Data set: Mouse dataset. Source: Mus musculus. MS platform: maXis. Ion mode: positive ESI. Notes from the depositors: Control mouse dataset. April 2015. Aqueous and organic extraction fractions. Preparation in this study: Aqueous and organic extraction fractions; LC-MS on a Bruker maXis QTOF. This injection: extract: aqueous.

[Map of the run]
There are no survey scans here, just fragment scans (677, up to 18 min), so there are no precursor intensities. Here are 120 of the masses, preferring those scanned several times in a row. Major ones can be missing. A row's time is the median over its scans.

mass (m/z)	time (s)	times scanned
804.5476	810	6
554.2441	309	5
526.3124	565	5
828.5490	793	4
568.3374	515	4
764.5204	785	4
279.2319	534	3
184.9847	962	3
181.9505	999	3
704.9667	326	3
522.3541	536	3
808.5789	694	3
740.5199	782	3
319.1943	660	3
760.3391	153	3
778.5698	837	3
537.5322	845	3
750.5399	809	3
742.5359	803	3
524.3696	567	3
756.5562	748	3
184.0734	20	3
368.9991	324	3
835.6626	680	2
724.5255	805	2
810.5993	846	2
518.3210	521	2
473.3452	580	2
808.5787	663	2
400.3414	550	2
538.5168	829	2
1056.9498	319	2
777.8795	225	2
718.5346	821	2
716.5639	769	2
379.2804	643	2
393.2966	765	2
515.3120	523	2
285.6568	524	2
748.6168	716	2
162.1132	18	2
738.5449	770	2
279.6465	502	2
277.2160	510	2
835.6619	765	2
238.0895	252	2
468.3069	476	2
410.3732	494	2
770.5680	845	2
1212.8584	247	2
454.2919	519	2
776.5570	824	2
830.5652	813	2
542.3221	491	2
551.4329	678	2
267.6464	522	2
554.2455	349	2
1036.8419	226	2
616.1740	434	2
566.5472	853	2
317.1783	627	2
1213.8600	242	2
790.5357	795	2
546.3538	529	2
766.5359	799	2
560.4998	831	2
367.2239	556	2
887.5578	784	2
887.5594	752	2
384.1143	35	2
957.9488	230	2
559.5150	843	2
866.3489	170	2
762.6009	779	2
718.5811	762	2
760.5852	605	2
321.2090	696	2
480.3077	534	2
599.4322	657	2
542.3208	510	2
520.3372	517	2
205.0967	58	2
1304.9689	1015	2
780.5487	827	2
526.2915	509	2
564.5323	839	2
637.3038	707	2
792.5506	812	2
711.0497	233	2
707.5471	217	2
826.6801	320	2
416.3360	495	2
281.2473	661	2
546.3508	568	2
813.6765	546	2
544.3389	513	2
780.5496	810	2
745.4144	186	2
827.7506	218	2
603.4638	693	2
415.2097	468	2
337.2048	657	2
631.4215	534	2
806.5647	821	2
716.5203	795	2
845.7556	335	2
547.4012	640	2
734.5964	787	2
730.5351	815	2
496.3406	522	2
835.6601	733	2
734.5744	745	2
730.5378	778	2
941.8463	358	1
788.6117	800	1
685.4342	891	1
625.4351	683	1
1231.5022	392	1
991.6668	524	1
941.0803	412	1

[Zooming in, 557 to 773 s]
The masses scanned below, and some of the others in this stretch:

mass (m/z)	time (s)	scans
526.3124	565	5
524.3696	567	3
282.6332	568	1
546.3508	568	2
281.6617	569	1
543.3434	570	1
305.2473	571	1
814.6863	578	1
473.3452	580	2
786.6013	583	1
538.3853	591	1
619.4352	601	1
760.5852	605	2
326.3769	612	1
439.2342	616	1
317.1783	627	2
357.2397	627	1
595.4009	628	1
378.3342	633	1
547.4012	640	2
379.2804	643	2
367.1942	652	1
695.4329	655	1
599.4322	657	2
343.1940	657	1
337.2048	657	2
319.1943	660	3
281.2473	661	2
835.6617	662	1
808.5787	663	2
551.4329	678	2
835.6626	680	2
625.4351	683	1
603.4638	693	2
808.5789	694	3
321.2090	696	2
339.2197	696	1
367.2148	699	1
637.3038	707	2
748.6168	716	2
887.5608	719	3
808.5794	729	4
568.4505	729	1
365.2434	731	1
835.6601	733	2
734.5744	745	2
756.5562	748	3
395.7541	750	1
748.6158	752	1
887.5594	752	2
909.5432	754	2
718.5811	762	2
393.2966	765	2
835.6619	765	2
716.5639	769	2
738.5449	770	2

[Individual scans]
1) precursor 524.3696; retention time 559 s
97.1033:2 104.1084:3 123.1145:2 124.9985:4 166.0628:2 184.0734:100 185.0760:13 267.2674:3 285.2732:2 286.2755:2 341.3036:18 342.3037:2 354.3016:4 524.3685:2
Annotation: Composition C26H55NO7P+; not identified further. Confidence 1.00.
Fragment ions:
- 184.0734 C5H15NO4P+
- 341.3036 C21H41O3+
- 524.3685 C26H55NO7P+ precursor

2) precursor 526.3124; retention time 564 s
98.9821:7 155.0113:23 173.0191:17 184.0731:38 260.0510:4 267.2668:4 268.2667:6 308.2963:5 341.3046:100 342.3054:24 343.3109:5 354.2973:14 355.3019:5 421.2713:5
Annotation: A weak lead: LPS 18:0, C24H48NO9P, [M+H]+. Confidence 0.55.
Fragment ions:
- 173.0191 C3H10O6P+
- 184.0731 C5H15NO4P+
- 260.0510 C6H15NO8P+
- 267.2668 C18H35O+
- 341.3046 C21H41O3+
- 354.2973 C21H40NO3+
- 421.2713 C21H42O6P+

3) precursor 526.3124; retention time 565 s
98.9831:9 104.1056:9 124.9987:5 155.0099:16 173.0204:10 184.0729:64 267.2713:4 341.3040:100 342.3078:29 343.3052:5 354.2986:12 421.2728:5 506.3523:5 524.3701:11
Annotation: A weak lead: LPS 18:0, C24H48NO9P, [M+H]+. Confidence 0.57.
Fragment ions:
- 98.9831 H4O4P+
- 104.1056 C5H14NO+
- 124.9987 C2H6O4P+
- 155.0099 C3H8O5P+
- 173.0204 C3H10O6P+
- 184.0729 C5H15NO4P+
- 341.3040 C21H41O3+
- 354.2986 C21H40NO3+
- 421.2728 C21H42O6P+

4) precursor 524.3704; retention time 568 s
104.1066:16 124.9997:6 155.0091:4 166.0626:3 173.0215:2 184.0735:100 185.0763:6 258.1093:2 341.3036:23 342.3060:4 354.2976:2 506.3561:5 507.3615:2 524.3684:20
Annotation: Fragments are those of a lysophosphatidylcholine. Mass fits LPC 18:0, C26H54NO7P, as [M+H]+. Branching and the place of the chain on the backbone are not determined.
Fragment ions:
- 104.1066 C5H14NO+
- 124.9997 C2H6O4P+
- 184.0735 C5H15NO4P+
- 341.3036 C21H41O3+
- 506.3561 C26H53NO6P+ (loss of H2O)
- 524.3684 C26H55NO7P+ precursor

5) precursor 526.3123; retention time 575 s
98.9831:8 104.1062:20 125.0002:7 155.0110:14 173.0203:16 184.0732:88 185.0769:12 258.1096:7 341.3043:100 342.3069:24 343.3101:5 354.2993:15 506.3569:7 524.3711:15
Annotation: A weak lead: LPS 18:0, C24H48NO9P, [M+H]+. Confidence 0.57.
Fragment ions:
- 98.9831 H4O4P+
- 104.1062 C5H14NO+
- 125.0002 C2H6O4P+
- 173.0203 C3H10O6P+
- 184.0732 C5H15NO4P+
- 341.3043 C21H41O3+
- 354.2993 C21H40NO3+

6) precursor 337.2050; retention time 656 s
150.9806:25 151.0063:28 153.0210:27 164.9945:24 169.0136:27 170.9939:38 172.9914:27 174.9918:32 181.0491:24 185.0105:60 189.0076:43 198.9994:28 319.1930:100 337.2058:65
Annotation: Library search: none. No confident formula. Losses from the precursor: H2O to 319.1930.

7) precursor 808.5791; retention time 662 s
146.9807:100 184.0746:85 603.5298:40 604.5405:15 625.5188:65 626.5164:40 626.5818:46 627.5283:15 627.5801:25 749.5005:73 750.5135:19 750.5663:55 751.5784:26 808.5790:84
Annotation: Likely formula C44H84NO8P ([M+Na]+, ion C44H84NNaO8P+). Confidence 0.76.
Fragment ions:
- 146.9807 C2H5NaO4P+
- 627.5801 C39H80O3P+
- 750.5135 C41H76NaO8P+•
- 808.5790 C44H84NNaO8P+ precursor

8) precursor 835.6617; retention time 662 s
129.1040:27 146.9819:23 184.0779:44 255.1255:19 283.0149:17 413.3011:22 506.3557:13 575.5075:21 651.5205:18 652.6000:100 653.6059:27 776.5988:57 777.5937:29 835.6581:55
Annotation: Probably SM 42:2;O2, C47H93N2O6P, as [M+Na]+. Confidence 0.76.
Fragment ions:
- 146.9819 C2H5NaO4P+
- 835.6581 C47H93N2NaO6P+ precursor

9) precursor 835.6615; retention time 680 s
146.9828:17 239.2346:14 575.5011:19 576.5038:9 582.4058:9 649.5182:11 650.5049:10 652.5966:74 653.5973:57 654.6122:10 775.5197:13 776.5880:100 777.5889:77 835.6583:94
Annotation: [M+Na]+ of SM 42:2;O2, C47H93N2O6P. Confidence 0.92.
Fragment ions:
- 146.9828 C4H4O4P+
- 239.2346 C16H31O+
- 776.5880 C44H84NNaO6P+ (loss of C3H9N)
- 777.5889 C43H83N2NaO6P+ (loss of C4H10)
- 835.6583 C47H93N2NaO6P+ precursor

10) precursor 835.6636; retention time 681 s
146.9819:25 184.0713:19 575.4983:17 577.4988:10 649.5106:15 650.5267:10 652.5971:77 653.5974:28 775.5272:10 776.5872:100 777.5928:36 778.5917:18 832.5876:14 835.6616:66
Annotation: Probably SM 42:2;O2, C47H93N2O6P, as [M+Na]+. Confidence 0.84.
Fragment ions:
- 146.9819 C2H5NaO4P+
- 776.5872 C44H84NNaO6P+ (loss of C3H9N)

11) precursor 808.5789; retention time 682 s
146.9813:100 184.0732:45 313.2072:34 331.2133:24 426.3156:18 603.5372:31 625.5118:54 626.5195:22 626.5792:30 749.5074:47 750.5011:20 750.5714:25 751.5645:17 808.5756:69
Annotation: Likely formula C44H84NO8P ([M+Na]+, ion C44H84NNaO8P+). Confidence 0.75. Likely class: Glycerophospholipids.
Fragment ions:
- 146.9813 C2H5NaO4P+
- 626.5195 C35H74NNaO4P+
- 749.5074 C41H75NaO8P+ (loss of C3H9N)
- 750.5011 C40H74NNaO8P+ (loss of C4H10)
- 808.5756 C44H84NNaO8P+ precursor

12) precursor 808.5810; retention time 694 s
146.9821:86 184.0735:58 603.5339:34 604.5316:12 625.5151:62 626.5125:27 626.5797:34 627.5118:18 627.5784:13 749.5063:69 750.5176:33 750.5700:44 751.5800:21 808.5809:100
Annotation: Best ion formula, uncertain: C46H83NO8P+. Confidence 0.76.
Fragment ions:
- 184.0735 C5H15NO4P+
- 603.5339 C39H71O4+
- 749.5063 C43H74O8P+ (loss of C3H9N)
- 750.5176 C43H75O8P+•
- 751.5800 C44H82NO6P+•
- 808.5809 C46H83NO8P+ precursor

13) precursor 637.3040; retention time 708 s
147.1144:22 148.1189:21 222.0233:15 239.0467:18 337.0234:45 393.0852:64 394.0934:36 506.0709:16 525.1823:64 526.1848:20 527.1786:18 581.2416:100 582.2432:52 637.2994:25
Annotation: Best ion formula, uncertain: C23H46N6NaO13+. This scan alone may not settle the call.

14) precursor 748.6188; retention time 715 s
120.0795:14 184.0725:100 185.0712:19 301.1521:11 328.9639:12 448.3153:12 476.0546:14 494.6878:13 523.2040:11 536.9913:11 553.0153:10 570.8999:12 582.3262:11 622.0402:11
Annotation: [M+H]+ of PC O-34:0, C42H86NO7P (rule-based lipid annotation).
Fragment ions:
- 120.0795 C8H10N+
- 184.0725 C5H15NO4P+
- 448.3153 C23H47NO5P+

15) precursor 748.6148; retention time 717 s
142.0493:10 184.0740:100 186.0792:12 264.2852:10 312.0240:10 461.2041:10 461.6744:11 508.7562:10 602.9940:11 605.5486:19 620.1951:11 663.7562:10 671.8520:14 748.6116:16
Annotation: Probably PC O-34:0, C42H86NO7P, as [M+H]+. This scan alone may not settle the call. Confidence 0.71.
Fragment ions:
- 142.0493 C6H8NO3+
- 605.5486 C39H73O4+
- 748.6116 C42H87NO7P+ precursor

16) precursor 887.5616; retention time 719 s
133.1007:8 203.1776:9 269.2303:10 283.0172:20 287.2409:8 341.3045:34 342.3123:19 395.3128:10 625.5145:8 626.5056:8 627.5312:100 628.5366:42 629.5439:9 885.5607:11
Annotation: Likely formula C47H83O13P ([M+H]+, ion C47H84O13P+). Confidence 0.91. Likely class: Glycerophospholipids.
Fragment ions:
- 133.1007 C10H13+
- 203.1776 C15H23+
- 341.3045 C21H41O3+
- 395.3128 C24H43O4+
- 627.5312 C41H71O4+

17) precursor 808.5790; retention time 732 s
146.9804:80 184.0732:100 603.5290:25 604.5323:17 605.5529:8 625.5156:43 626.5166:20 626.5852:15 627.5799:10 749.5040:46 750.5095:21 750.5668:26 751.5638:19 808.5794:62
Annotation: Probably PC 38:5, C46H82NO8P, as [M+H]+. Confidence 0.76.
Fragment ions:
- 184.0732 C5H15NO4P+
- 626.5852 C42H76NO2+
- 749.5040 C43H74O8P+ (loss of C3H9N)
- 751.5638 C44H80O7P+ (loss of C2H3NO)
- 808.5794 C46H83NO8P+ precursor

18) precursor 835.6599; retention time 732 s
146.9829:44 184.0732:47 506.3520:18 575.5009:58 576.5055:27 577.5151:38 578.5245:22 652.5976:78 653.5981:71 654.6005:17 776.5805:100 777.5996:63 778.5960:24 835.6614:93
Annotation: Best ion formula, uncertain: C47H93N2NaO6P+.

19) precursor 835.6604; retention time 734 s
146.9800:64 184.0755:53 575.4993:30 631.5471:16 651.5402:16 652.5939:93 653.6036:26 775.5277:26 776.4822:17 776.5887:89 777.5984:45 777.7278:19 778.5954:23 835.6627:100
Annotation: Probably SM 42:2;O2, C47H93N2O6P, as [M+Na]+. Confidence 0.76.
Fragment ions:
- 184.0755 C12H10NO+
- 776.5887 C44H84NNaO6P+ (loss of C3H9N)
- 835.6627 C47H93N2NaO6P+ precursor

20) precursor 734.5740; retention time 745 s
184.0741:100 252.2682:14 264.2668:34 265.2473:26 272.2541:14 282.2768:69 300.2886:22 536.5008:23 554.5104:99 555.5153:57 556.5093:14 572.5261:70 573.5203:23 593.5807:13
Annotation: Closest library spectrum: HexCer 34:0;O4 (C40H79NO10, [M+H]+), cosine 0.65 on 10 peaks; too weak to name it. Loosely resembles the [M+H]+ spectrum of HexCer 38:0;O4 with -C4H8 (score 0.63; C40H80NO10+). No confident formula. Losses from the precursor: C6H12O6 to 554.5104.

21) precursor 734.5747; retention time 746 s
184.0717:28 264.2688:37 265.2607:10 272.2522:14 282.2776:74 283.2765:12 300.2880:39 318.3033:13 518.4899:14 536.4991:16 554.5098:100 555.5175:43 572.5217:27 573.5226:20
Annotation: Likely formula C40H79NO10 ([M+H]+, ion C40H80NO10+). Confidence 0.94.
Fragment ions:
- 264.2688 C18H34N+
- 282.2776 C18H36NO+
- 300.2880 C18H38NO2+
- 536.4991 C34H66NO3+
- 554.5098 C34H68NO4+
- 572.5217 C34H70NO5+
- 573.5226 C38H69O3+

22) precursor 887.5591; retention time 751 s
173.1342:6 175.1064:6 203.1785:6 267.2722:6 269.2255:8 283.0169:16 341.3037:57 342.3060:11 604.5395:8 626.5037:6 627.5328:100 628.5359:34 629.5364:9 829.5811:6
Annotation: Likely formula C47H83O13P ([M+H]+, ion C47H84O13P+). Confidence 0.93. Likely class: Glycerophospholipids.
Fragment ions:
- 203.1785 C15H23+
- 269.2255 C20H29+
- 341.3037 C21H41O3+
- 627.5328 C41H71O4+

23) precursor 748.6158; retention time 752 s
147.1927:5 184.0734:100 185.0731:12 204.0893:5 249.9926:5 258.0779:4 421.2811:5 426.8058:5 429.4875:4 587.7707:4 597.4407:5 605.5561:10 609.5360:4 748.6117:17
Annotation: [M+H]+ of PC O-34:0, C42H86NO7P (rule-based lipid annotation).
Fragment ions:
- 184.0734 C5H15NO4P+
- 748.6117 C42H87NO7P+ precursor

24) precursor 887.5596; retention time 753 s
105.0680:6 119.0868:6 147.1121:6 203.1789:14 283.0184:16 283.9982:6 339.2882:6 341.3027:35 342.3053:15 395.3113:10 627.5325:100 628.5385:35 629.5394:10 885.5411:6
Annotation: Likely formula C47H83O13P ([M+H]+, ion C47H84O13P+). Confidence 0.93. Likely class: Glycerophospholipids.
Fragment ions:
- 203.1789 C15H23+
- 283.0184 C8H12O9P+
- 339.2882 C21H39O3+
- 341.3027 C21H41O3+
- 395.3113 C24H43O4+
- 627.5325 C41H71O4+

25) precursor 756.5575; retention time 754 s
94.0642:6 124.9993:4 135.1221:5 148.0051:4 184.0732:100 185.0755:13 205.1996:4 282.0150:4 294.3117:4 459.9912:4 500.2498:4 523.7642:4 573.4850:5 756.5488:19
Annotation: Comes out with scan 21, and the two masses fit one molecule, C40H79NO10, as [M+H]+ there and [M+Na]+ here. Without that clue: A weak lead: PC 34:3, C42H78NO8P, [M+H]+. This scan alone may not settle the call. Confidence 0.66.
Fragment ions:
- 94.0642 C6H8N+
- 184.0732 C5H15NO4P+
- 573.4850 C37H65O4+
- 756.5488 C42H79NO8P+ precursor

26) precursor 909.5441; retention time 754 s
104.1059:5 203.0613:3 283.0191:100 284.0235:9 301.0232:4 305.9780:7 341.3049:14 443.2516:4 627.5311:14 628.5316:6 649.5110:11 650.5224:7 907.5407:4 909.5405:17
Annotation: Comes out with scan 22, and together they fit one molecule, C47H83O13P, as [M+H]+ there and [M+Na]+ here. The ion is then C47H83NaO13P+.
Fragment ions:
- 341.3049 C21H41O3+
- 909.5405 C47H83NaO13P+ precursor

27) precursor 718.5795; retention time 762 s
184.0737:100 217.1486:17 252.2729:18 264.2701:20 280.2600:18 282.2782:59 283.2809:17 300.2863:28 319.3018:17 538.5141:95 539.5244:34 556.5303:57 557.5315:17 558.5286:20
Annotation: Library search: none. No confident formula. Losses from the precursor: C6H10O5 to 556.5303, C6H12O6 to 538.5141.

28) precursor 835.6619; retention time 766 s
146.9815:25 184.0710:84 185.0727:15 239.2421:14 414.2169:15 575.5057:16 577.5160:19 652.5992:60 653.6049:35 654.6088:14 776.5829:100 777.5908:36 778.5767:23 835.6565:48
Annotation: Best ion formula, uncertain: C47H93N2NaO6P+.

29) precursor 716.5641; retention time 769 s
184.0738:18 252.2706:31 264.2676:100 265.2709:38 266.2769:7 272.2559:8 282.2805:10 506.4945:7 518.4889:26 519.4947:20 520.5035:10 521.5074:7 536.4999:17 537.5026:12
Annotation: Probably HexCer 34:1;O3, C40H77NO9, as [M+H]+. Confidence 0.71.
Fragment ions:
- 264.2676 C18H34N+
- 272.2559 C16H34NO2+
- 506.4945 C33H64NO2+
- 518.4889 C34H64NO2+
- 519.4947 C38H63+
- 520.5035 C34H66NO2+
- 521.5074 C38H65+
- 536.4999 C34H66NO3+
- 537.5026 C38H65O+

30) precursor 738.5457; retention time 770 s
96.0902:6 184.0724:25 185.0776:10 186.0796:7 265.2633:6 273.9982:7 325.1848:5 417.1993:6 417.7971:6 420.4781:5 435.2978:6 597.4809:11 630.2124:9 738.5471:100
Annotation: Comes out with scan 29, and together they fit one molecule, C40H77NO9, as [M+H]+ there and [M+Na]+ here. Without that clue: Level 3: PC O-34:5 | C42H76NO7P | [M+H]+. Sum composition; the individual chains are not resolved.
Fragment ions:
- 184.0724 C5H15NO4P+
- 417.1993 C20H34O7P+
- 435.2978 C26H44O3P+
- 738.5471 C42H77NO7P+ precursor

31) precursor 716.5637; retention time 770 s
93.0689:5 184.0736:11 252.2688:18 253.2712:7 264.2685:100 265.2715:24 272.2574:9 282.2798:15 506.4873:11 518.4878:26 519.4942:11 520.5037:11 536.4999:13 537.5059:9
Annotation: Likely formula C40H77NO9 ([M+H]+, ion C40H78NO9+). Confidence 0.98.
Fragment ions:
- 93.0689 C7H9+
- 252.2688 C17H34N+
- 264.2685 C18H34N+
- 272.2574 C16H34NO2+
- 282.2798 C18H36NO+
- 518.4878 C34H64NO2+
- 519.4942 C38H63+
- 520.5037 C34H66NO2+
- 536.4999 C34H66NO3+

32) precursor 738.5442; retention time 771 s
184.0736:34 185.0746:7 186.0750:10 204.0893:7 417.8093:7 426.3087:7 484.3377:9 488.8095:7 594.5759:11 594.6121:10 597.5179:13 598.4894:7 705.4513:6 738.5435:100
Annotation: Appears at about the same time as scan 29, and the two masses fit one molecule, C40H77NO9, as [M+H]+ there and [M+Na]+ here. Going by this scan only: Best ion formula, uncertain: C42H77NO7P+. This scan alone may not settle the call.

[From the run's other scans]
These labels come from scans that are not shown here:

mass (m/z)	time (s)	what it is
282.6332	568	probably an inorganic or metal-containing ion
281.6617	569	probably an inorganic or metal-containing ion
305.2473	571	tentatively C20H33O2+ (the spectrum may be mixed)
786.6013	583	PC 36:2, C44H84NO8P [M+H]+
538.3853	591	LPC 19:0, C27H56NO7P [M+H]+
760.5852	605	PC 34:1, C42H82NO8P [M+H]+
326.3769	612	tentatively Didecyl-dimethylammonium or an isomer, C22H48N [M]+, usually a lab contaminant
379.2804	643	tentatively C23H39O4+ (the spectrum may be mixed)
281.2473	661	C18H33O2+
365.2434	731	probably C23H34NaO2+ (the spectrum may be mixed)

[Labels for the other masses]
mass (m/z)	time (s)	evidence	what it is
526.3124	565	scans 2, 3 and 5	tentatively LPS 18:0, C24H48NO9P [M+H]+
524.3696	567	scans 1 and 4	LPC 18:0, C26H54NO7P [M+H]+
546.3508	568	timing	probably [M+Na]+ of the molecule that gives 524.3696 (LPC 18:0)
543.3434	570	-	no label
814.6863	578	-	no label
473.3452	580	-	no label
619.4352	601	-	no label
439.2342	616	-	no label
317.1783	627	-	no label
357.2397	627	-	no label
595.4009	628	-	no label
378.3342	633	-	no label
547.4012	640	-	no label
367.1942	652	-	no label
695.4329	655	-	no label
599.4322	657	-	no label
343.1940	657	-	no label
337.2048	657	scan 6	no label
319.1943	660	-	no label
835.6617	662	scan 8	likely SM 42:2;O2, C47H93N2O6P [M+Na]+
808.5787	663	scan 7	probably C44H84NO8P [M+Na]+
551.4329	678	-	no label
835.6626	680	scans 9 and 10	SM 42:2;O2, C47H93N2O6P [M+Na]+
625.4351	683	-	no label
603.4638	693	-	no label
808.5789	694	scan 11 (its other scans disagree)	probably C44H84NO8P [M+Na]+
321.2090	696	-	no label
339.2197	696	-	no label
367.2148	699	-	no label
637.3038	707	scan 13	tentatively C23H46N6NaO13+
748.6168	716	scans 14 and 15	PC O-34:0, C42H86NO7P [M+H]+
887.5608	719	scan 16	probably C47H83O13P [M+H]+
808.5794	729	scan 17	likely PC 38:5, C46H82NO8P [M+H]+
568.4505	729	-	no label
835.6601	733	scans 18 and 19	likely SM 42:2;O2, C47H93N2O6P [M+Na]+
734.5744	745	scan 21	probably C40H79NO10 [M+H]+
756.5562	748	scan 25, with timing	tentatively PC 34:3, C42H78NO8P [M+H]+, though it may just be [M+Na]+ of the molecule that gives 734.5744 (C40H79NO10)
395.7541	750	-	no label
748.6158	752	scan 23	PC O-34:0, C42H86NO7P [M+H]+
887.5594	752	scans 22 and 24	probably C47H83O13P [M+H]+
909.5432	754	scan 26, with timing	probably [M+Na]+ of the molecule that gives 887.5594 (C47H83O13P)
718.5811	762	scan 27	no label
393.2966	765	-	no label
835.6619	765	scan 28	tentatively C47H93N2NaO6P+
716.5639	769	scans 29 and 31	likely HexCer 34:1;O3, C40H77NO9 [M+H]+
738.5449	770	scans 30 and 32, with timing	PC O-34:5, C42H76NO7P [M+H]+, though it may just be [M+Na]+ of the molecule that gives 716.5639 (likely HexCer 34:1;O3)

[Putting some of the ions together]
- At 567 s, 2 masses probably come from one molecule, LPC 18:0 (C26H54NO7P): 524.3696 [M+H]+ and 546.3508 [M+Na]+.
- At 752 s, 2 masses probably come from one molecule, C47H83O13P: 887.5594 [M+H]+ and 909.5432 [M+Na]+.